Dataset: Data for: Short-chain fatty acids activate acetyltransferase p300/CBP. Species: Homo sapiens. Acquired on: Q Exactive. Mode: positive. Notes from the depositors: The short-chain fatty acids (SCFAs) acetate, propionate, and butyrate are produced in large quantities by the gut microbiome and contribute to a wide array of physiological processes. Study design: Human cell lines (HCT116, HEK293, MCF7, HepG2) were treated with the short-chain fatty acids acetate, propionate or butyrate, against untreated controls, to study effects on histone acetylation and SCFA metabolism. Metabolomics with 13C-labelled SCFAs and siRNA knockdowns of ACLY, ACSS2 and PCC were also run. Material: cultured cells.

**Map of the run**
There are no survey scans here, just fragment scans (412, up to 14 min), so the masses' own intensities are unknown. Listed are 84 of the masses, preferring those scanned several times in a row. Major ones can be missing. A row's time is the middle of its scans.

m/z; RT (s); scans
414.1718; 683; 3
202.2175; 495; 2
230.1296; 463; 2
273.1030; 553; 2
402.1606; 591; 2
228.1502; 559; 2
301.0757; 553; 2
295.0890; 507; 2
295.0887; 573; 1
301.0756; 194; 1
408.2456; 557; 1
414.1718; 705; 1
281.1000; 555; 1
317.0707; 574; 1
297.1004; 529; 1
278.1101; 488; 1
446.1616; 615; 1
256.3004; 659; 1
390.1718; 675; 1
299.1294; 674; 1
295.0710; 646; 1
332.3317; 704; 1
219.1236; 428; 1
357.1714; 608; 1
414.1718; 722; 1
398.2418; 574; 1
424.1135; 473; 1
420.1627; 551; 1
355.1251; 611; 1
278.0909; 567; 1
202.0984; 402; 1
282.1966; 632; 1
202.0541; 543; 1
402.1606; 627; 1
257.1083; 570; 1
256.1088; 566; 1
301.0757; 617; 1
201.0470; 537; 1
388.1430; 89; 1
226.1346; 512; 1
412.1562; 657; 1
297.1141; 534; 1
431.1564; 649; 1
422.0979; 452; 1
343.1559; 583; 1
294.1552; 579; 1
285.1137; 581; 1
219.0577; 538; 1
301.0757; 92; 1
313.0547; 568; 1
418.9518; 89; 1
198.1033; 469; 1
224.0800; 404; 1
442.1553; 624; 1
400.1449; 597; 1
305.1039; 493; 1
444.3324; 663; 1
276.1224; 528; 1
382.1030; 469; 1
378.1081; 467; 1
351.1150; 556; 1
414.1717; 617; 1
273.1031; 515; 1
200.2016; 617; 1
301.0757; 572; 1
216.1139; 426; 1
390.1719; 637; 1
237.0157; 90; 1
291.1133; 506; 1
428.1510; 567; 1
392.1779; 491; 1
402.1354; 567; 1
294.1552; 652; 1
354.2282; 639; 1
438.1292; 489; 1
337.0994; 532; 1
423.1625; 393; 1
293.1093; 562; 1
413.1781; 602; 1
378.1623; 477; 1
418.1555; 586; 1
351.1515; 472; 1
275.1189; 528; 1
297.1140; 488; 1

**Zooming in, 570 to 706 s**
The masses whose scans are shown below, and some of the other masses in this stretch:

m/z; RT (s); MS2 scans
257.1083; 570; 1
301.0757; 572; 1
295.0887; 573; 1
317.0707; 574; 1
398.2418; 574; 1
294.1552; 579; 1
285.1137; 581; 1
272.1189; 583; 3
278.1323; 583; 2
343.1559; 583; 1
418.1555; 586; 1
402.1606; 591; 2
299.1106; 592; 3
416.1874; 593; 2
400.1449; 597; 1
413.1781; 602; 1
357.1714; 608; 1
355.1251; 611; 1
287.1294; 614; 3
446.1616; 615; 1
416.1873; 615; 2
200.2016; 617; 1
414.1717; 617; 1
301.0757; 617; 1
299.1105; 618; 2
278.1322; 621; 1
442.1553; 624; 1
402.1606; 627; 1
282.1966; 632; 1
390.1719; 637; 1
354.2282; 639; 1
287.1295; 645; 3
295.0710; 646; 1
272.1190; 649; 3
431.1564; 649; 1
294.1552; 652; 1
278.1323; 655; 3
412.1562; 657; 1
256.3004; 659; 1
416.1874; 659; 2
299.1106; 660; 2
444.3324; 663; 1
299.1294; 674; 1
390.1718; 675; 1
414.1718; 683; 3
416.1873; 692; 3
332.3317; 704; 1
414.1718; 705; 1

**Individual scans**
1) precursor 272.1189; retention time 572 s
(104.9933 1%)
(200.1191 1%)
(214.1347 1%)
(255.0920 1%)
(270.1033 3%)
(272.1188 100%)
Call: The ion is C18H14N3+. This scan alone may not settle the call.

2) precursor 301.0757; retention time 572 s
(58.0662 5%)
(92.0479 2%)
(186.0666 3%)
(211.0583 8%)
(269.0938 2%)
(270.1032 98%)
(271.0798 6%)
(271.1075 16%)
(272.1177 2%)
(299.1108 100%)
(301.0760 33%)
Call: Best ion formula, uncertain: C18H15NaOP+. Another ion of the same compound would help confirm this.

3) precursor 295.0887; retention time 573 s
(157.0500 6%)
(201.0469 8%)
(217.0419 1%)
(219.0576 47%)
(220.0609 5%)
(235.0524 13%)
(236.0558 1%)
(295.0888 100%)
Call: [M+H]+ of C18H15O2P, probably O=P(Oc1ccccc1)(c1ccccc1)c1ccccc1. (p = 0.74). Likely class: Benzene and substituted derivatives.
Candidates for C18H15O2P [M+H]+, with the chance of each: O=P(Oc1ccccc1)(c1ccccc1)c1ccccc1: 0.74 | not listed: 0.26
Peak formulas, by exact mass: 295.0888 = precursor | 219.0576 = C12H12O2P+ loss of C6H4

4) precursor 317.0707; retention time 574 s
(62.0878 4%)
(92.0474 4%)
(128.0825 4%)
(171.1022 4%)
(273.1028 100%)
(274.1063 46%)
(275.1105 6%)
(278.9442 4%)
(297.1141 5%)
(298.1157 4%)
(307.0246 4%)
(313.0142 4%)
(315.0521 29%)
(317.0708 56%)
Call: Appears at about the same time as scan 3, and together they fit one molecule, C18H15O2P, as [M+H]+ there and [M+Na]+ here. So this ion is probably C18H15NaO2P+.

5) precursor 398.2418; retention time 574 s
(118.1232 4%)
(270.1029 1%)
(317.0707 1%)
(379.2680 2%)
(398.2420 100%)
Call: [M+Na]+ of C21H33N3O3; best candidate, uncertain: CC(C)(C)C(=O)Nc1cc(NC(=O)C(C)(C)C)cc(NC(=O)C(C)(C)C)c1. Another ion of the same compound would help confirm this. (p = 0.68).
Peak formulas, by exact mass: 398.2420 = precursor | 118.1232 = C6H16NO+

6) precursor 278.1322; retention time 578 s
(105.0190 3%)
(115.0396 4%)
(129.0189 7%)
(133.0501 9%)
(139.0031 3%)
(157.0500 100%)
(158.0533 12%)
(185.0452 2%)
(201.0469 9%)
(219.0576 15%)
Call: [M+H]+ of C12H20O7, probably Triethyl citrate, CCOC(=O)CC(O)(CC(=O)OCC)C(=O)OCC. (p = 0.86) Likely class: Carboxylic acids and derivatives. What was isolated is the M+1 isotope of that ion.

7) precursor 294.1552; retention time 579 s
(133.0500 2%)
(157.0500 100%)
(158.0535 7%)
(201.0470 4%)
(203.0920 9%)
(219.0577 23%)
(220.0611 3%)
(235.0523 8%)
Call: [M+NH4]+ of C12H20O7, probably Triethyl citrate, CCOC(=O)CC(O)(CC(=O)OCC)C(=O)OCC. (p = 0.84).
Candidates for C12H20O7 [M+NH4]+, with the chance of each: Triethyl citrate, CCOC(=O)CC(O)(CC(=O)OCC)C(=O)OCC: 0.84 | not listed: 0.16
Peak formulas, by exact mass: 203.0920 = C9H15O5+ loss of C3H9NO2

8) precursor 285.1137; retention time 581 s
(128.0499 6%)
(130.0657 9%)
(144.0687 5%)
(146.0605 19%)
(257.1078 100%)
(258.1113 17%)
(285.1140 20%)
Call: Best ion formula, uncertain: C18H13N4+.

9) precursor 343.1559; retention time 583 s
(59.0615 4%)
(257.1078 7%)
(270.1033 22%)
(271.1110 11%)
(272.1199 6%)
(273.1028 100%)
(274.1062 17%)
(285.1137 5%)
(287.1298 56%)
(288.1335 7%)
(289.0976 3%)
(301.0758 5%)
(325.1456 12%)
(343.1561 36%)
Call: Precursor loses H2O to 325.1456. Candidate ion formulas, none certain: C21H19N4O+ 0.15.

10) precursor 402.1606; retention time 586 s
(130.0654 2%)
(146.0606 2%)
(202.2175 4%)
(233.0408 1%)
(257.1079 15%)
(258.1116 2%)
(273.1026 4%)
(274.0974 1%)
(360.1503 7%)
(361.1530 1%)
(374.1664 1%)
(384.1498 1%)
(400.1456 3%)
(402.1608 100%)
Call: Best formula C17H17F2N9O as [M+H]+; not identified further.
Peak formulas, by exact mass: 402.1608 = precursor | 374.1664 = C16H18F2N9+ loss of CO | 360.1503 = C15H16F2N9+ loss of C2H2O | 274.0974 = C10H9FN9+ loss of C7H9FO | 257.1079 = C8H11F2N8+ loss of C9H7NO | 146.0606 = C9H8NO+ | 130.0654 = C9H8N+

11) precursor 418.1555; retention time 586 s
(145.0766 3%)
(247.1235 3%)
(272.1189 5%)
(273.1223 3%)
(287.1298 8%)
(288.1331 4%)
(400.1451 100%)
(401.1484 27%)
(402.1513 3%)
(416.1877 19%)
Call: C17H18F2N9O2+ fits the precursor's mass; [M+H]+ of C17H17F2N9O2. Structure not assigned.
Peak formulas, by exact mass: 400.1451 = C17H16F2N9O+ loss of H2O | 288.1331 = C11H14N9O+ loss of C6H4F2O

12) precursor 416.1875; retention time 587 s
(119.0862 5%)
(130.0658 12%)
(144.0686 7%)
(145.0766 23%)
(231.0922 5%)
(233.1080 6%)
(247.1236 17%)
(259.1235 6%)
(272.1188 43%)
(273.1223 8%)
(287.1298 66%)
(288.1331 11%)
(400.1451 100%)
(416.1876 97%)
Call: By mass alone: 145.0766 C9H9N2+, 130.0658 C9H8N+, 119.0862 C9H11+.

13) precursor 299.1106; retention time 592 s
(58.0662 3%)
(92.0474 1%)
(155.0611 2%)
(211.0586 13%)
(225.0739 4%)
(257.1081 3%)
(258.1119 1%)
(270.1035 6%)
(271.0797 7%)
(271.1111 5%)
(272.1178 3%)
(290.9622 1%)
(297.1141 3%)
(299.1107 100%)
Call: C12H20O7, seen as [M+Na]+; assigned to Triethyl citrate, CCOC(=O)CC(O)(CC(=O)OCC)C(=O)OCC.

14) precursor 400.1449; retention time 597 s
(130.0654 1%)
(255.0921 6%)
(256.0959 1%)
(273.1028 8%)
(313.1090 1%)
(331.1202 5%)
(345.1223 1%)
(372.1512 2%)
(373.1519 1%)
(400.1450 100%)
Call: Precursor loses CO to 372.1512. By mass alone: 130.0654 C9H8N+.

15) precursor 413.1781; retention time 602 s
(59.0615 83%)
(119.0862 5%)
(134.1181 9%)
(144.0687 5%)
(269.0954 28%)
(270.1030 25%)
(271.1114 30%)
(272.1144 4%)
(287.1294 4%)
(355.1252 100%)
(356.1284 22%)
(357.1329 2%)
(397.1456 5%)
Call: By mass alone: 134.1181 C6H16NO2+, 119.0862 C9H11+.

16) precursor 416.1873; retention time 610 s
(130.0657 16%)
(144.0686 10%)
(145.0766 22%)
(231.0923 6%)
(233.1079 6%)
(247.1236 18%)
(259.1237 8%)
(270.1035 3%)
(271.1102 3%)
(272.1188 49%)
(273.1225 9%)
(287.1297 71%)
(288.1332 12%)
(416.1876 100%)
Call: By mass alone: 145.0766 C9H9N2+, 130.0657 C9H8N+.

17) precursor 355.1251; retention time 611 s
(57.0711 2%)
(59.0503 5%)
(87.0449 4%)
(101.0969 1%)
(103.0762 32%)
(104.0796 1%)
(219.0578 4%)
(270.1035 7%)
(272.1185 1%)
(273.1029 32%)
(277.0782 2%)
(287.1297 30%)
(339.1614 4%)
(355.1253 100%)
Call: By mass alone: 103.0762 C5H11O2+, 87.0449 C4H7O2+.

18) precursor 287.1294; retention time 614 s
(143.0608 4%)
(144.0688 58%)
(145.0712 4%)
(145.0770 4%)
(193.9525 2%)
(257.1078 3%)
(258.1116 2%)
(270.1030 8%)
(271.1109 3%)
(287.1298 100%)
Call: Best ion formula, uncertain: C18H15N4+. (p = 0.64).
Peak formulas, by exact mass: 287.1298 = precursor | 270.1030 = C18H12N3+ loss of NH3 | 145.0770 = C9H9N2+ loss of C9H6N2 | 144.0688 = C9H8N2+• | 143.0608 = C9H7N2+ loss of C9H8N2

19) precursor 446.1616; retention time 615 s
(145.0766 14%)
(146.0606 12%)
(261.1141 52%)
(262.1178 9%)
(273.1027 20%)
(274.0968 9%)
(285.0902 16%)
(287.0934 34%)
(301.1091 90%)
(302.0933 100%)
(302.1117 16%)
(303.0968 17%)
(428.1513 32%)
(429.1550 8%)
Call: Precursor loses H2O to 428.1513. By mass alone: 145.0766 C9H9N2+. Candidate ion formulas, none certain: C19H24N7O4S+ 0.28.

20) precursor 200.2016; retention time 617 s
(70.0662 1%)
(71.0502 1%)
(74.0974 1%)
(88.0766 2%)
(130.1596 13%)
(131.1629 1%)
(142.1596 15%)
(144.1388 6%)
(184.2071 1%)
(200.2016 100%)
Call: C12H26NO+; most likely C12H25NO as [M+H]+. No structure assigned. (p = 0.98).
Candidates for C12H25NO [M+H]+, with the chance of each: N,N-dibutylbutanamide, CCCCN(CCCC)C(=O)CCC: 0.17 | 4-(dibutylamino)butanal, CCCCN(CCCC)CCCC=O: 0.07 | not listed: 0.76
Peak formulas, by exact mass: 200.2016 = precursor | 144.1388 = C8H18NO+ loss of C4H8 | 142.1596 = C9H20N+ loss of C3H6O | 130.1596 = C8H20N+ loss of C4H6O | 88.0766 = C4H10NO+ loss of C8H16 | 74.0974 = C4H12N+ loss of C8H14O | 71.0502 = C4H7O+ loss of C8H19N | 70.0662 = C4H8N+ loss of C8H18O

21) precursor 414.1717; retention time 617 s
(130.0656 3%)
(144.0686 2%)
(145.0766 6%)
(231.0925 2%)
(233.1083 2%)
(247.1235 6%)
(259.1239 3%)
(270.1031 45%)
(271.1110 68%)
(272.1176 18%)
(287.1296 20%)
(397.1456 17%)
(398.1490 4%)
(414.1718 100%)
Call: Precursor loses NH3 to 397.1456. Candidate ion formulas, none certain: C24H26ClN3Na+ 0.51; C19H30ClN3O3P+ 0.09. If right, neutral C24H26ClN3, [M+Na]+. If C24H26ClN3Na+: assigned ions: 397.1456 C24H23ClN2Na+, 287.1296 C15H21ClN2Na+, 272.1176 C16H15N3Na+, 145.0766 C9H9N2+, 130.0656 C9H8N+.

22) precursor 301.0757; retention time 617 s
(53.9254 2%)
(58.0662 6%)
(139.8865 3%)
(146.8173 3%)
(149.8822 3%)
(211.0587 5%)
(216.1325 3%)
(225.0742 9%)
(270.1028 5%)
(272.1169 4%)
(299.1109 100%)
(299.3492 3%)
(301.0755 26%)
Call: Best ion formula, uncertain: C18H15NaOP+. Another ion of the same compound would help confirm this. Some main peaks are unassigned, so the spectrum may be mixed.

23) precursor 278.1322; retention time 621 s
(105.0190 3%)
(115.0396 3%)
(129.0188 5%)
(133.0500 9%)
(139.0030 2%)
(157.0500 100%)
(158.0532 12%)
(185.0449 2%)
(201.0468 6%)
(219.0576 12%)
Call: [M+H]+ of C12H20O7, probably Triethyl citrate, CCOC(=O)CC(O)(CC(=O)OCC)C(=O)OCC. (p = 0.86) Likely class: Carboxylic acids and derivatives. What was isolated is the M+1 isotope of that ion.

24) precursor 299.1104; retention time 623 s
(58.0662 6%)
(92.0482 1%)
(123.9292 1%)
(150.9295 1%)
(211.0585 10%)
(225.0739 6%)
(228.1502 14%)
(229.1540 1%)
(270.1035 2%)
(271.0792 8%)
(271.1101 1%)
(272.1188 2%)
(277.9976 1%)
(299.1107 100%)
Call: The ion is C12H20NaO7+.

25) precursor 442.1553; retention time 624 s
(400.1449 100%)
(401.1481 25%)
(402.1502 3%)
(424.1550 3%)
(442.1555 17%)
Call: Precursor loses C2H2O to 400.1449. Candidate ion formulas, none certain: C20H26ClFN3O5+ 0.87. If right, neutral C20H25ClFN3O5, [M+H]+.

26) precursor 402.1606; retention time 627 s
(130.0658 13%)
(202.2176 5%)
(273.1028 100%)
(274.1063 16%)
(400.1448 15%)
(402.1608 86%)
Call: By mass alone: 130.0658 C9H8N+. Candidate ion formulas, none certain: C18H30NO5P2+ 0.12.

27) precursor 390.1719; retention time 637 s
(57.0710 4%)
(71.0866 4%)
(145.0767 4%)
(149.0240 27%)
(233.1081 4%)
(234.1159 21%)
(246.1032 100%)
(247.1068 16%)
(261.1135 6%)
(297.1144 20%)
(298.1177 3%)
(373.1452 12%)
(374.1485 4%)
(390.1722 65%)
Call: Best ion formula, uncertain: C25H20N5+. (p = 0.66).
Peak formulas, by exact mass: 390.1722 = precursor | 297.1144 = C19H13N4+ loss of C6H7N | 246.1032 = C16H12N3+ loss of C9H8N2 | 234.1159 = C16H14N2+• | 233.1081 = C16H13N2+ loss of C9H7N3

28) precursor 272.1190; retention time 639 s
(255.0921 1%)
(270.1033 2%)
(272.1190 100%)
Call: C18H14N3+; most likely C18H13N3 as [M+H]+. No structure assigned.

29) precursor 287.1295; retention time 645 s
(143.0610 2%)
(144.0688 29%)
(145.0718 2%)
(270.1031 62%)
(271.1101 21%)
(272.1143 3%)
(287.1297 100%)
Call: Best ion formula, uncertain: C18H15N4+. (p = 0.67).
Candidates for C18H14N4 [M+H]+, with the chance of each: Nc1ccc(-c2ccc(N)c3cccnc23)c2ncccc12 (in silico): 0.11 | not listed: 0.89
Peak formulas, by exact mass: 287.1297 = precursor | 270.1031 = C18H12N3+ loss of NH3 | 144.0688 = C9H8N2+•

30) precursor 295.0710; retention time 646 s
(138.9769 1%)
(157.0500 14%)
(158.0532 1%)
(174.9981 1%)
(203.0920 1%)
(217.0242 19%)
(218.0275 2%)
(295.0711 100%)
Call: [M+H]+ of C18H15PS, probably Triphenylphosphine sulfide, S=P(c1ccccc1)(c1ccccc1)c1ccccc1. (p = 0.86).
Candidates for C18H15PS [M+H]+, with the chance of each: Triphenylphosphine sulfide, S=P(c1ccccc1)(c1ccccc1)c1ccccc1: 0.86 | not listed: 0.14
Peak formulas, by exact mass: 295.0711 = precursor | 217.0242 = C12H10PS+ (*P(=S)(c1ccccc1)c1ccccc1) | 138.9769 = C6H4PS+ loss of C12H12

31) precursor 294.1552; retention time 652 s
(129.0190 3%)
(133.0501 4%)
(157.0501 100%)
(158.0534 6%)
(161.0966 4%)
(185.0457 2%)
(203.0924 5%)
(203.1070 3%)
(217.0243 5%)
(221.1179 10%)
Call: [M+NH4]+ of C12H20O7, probably Triethyl citrate, CCOC(=O)CC(O)(CC(=O)OCC)C(=O)OCC. (p = 0.89). Likely class: Carboxylic acids and derivatives.
Candidates for C12H20O7 [M+NH4]+, with the chance of each: Triethyl citrate, CCOC(=O)CC(O)(CC(=O)OCC)C(=O)OCC: 0.89 | not listed: 0.11
Peak formulas, by exact mass: 203.0924 = C9H15O5+ loss of C3H9NO2

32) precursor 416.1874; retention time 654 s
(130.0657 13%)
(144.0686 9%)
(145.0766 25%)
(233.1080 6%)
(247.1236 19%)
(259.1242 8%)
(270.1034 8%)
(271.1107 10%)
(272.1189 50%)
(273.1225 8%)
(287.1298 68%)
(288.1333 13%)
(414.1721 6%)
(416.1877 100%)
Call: By mass alone: 145.0766 C9H9N2+, 130.0657 C9H8N+.

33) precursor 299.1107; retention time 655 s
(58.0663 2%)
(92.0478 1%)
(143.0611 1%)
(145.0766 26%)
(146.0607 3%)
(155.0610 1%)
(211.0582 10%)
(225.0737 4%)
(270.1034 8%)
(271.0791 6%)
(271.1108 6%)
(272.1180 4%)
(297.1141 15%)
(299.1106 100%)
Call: Best ion formula, uncertain: C12H20NaO7+.

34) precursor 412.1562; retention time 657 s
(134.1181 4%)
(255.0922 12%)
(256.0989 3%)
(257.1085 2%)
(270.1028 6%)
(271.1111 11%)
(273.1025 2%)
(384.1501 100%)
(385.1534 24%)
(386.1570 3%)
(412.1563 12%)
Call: Candidate ion formulas, none certain: C20H28Cl2N3O2+ 0.68. If right, neutral C20H27Cl2N3O2, [M+H]+. If C20H28Cl2N3O2+: fragments: 270.1028 C11H22Cl2NO2+, 255.0922 C11H21Cl2O2+, 134.1181 C6H16NO2+.

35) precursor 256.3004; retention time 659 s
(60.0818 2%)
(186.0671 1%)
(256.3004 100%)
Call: The ion is C17H38N+. (p = 0.98). Likely class: Organonitrogen compounds. This scan alone may not settle the call.
Peak formulas, by exact mass: 256.3004 = precursor | 60.0818 = C3H10N+ loss of C14H28

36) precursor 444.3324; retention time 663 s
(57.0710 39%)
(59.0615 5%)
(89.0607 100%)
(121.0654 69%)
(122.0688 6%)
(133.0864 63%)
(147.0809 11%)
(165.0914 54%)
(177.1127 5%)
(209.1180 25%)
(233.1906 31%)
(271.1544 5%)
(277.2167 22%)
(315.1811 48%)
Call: [M+NH4]+ of C24H42O6, probably CC(C)(C)CC(C)(C)c1ccc(OCCOCCOCCOCCOCCO)cc1. (p = 0.75). Likely class: Benzene and substituted derivatives.
Candidates for C24H42O6 [M+NH4]+, with the chance of each: CC(C)(C)CC(C)(C)c1ccc(OCCOCCOCCOCCOCCO)cc1: 0.75 | not listed: 0.25
Peak formulas, by exact mass: 315.1811 = C16H27O6+ (*c1ccc(OCCOCCOCCOCCOCCO)cc1) | 271.1544 = C14H23O5+ loss of C10H23NO | 233.1906 = C16H25O+ (*CCOc1ccc(C(C)(C)CC(C)(C)C)cc1) | 209.1180 = C12H17O3+ | 165.0914 = C10H13O2+ | 147.0809 = C10H11O+ | 121.0654 = C8H9O+ | 57.0710 = C4H9+ (*C(C)(C)C)

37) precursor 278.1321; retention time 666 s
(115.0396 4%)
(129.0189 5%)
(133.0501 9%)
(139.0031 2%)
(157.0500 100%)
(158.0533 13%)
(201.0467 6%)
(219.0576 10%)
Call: [M+H]+ of C12H20O7, probably Triethyl citrate, CCOC(=O)CC(O)(CC(=O)OCC)C(=O)OCC. (p = 0.83) Likely class: Carboxylic acids and derivatives. What was isolated is the M+1 isotope of that ion.

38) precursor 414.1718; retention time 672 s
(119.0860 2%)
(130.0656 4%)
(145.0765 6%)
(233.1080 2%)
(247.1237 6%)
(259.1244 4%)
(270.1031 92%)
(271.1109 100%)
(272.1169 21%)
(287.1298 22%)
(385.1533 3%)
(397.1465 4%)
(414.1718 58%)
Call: By mass alone: 145.0765 C9H9N2+. Candidate ion formulas, none certain: C24H26ClN3Na+ 0.37.

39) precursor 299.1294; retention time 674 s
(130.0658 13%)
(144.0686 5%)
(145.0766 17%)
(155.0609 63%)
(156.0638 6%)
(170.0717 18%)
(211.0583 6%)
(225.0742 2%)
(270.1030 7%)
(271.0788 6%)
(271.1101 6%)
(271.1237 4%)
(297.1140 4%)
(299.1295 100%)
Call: By mass alone: 145.0766 C9H9N2+, 130.0658 C9H8N+. Candidate ion formulas, none certain: C11H19N6O2S+ 0.24.

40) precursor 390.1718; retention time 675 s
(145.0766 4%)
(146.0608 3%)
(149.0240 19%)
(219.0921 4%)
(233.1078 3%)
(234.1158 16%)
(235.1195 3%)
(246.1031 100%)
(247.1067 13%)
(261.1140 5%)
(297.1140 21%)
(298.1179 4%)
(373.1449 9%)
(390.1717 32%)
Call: Best ion formula, uncertain: C25H20N5+. (p = 0.66).
Peak formulas, by exact mass: 390.1717 = precursor | 297.1140 = C19H13N4+ loss of C6H7N | 261.1140 = C16H13N4+ loss of C9H7N | 246.1031 = C16H12N3+ loss of C9H8N2 | 234.1158 = C16H14N2+•

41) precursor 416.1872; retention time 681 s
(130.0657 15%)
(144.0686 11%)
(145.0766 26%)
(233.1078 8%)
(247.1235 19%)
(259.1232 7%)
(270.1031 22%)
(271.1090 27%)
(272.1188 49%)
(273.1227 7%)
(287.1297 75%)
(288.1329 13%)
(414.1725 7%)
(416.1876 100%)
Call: By mass alone: 145.0766 C9H9N2+, 130.0657 C9H8N+.

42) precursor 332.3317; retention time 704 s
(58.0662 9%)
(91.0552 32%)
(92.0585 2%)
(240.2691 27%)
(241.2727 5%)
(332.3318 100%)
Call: Benzyl-dimethyl-tetradecylammonium, CCCCCCCCCCCCCC[N+](C)(C)Cc1ccccc1 or a close isomer (C23H42N, [M]+). (p = 0.97). Likely class: Benzene and substituted derivatives.
Peak formulas, by exact mass: 332.3318 = precursor | 240.2691 = C16H34N+ loss of C7H8 | 91.0552 = C7H7+ | 58.0662 = C3H8N+

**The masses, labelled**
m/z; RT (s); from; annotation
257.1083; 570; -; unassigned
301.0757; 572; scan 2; tentatively C18H15NaOP+
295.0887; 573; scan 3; likely O=P(Oc1ccccc1)(c1ccccc1)c1ccccc1, C18H15O2P [M+H]+, usually a lab contaminant
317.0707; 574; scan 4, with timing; probably [M+Na]+ of the molecule that gives 295.0887 (likely O=P(Oc1ccccc1)(c1ccccc1)c1ccccc1), usually a lab contaminant
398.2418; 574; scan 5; tentatively CC(C)(C)C(=O)Nc1cc(NC(=O)C(C)(C)C)cc(NC(=O)C(C)(C)C)c1, C21H33N3O3 [M+Na]+, usually a lab contaminant
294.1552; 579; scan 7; likely Triethyl citrate, C12H20O7 [M+NH4]+, usually a lab contaminant
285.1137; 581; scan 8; tentatively C18H13N4+
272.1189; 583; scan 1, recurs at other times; probably C18H14N3+ (perhaps background, or a peak's tail)
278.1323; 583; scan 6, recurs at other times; perhaps an isotope peak of C12H21O7+ (perhaps background, or a peak's tail)
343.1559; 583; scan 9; unassigned
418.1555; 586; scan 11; probably C17H17F2N9O2 [M+H]+
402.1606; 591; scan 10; probably C17H17F2N9O [M+H]+
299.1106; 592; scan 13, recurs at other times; likely Triethyl citrate, C12H20O7 [M+Na]+, usually a lab contaminant (perhaps background, or a peak's tail)
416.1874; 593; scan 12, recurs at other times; unassigned (perhaps background, or a peak's tail)
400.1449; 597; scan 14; unassigned
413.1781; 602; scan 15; unassigned
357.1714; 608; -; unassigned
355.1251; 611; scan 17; unassigned
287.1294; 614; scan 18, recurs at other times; tentatively C18H15N4+ (perhaps background, or a peak's tail)
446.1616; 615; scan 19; unassigned
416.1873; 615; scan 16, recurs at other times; unassigned (perhaps background, or a peak's tail)
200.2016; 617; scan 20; probably C12H25NO [M+H]+
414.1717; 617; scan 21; unassigned
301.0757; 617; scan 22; tentatively C18H15NaOP+ (the spectrum may be mixed)
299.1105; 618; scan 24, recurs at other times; probably C12H20NaO7+ (perhaps background, or a peak's tail)
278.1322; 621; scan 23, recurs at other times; perhaps an isotope peak of C12H21O7+ (perhaps background, or a peak's tail)
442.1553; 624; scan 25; unassigned
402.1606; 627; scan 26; unassigned
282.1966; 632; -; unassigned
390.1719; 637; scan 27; tentatively C25H20N5+
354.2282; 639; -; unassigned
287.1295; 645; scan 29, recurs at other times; tentatively C18H15N4+ (perhaps background, or a peak's tail)
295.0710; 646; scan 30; likely Triphenylphosphine sulfide, C18H15PS [M+H]+, usually a lab contaminant
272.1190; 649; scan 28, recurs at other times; probably C18H13N3 [M+H]+ (perhaps background, or a peak's tail)
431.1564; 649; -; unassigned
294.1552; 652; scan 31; likely Triethyl citrate, C12H20O7 [M+NH4]+, usually a lab contaminant
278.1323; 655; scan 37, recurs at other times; perhaps an isotope peak of C12H21O7+ (perhaps background, or a peak's tail)
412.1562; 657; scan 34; unassigned
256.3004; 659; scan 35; probably C17H38N+
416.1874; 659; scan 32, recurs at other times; unassigned (perhaps background, or a peak's tail)
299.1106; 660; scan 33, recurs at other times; tentatively C12H20NaO7+ (perhaps background, or a peak's tail)
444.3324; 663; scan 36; likely CC(C)(C)CC(C)(C)c1ccc(OCCOCCOCCOCCOCCO)cc1, C24H42O6 [M+NH4]+, usually a lab contaminant
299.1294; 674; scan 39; unassigned
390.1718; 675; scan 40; tentatively C25H20N5+
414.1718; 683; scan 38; unassigned
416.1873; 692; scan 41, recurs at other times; unassigned (perhaps background, or a peak's tail)
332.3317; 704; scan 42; Benzyl-dimethyl-tetradecylammonium or an isomer, C23H42N [M]+, usually a lab contaminant
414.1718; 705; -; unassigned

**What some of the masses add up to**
- At 573 s, 2 masses probably come from one molecule, likely O=P(Oc1ccccc1)(c1ccccc1)c1ccccc1 (C18H15O2P), usually a lab contaminant: 295.0887 [M+H]+ and 317.0707 [M+Na]+.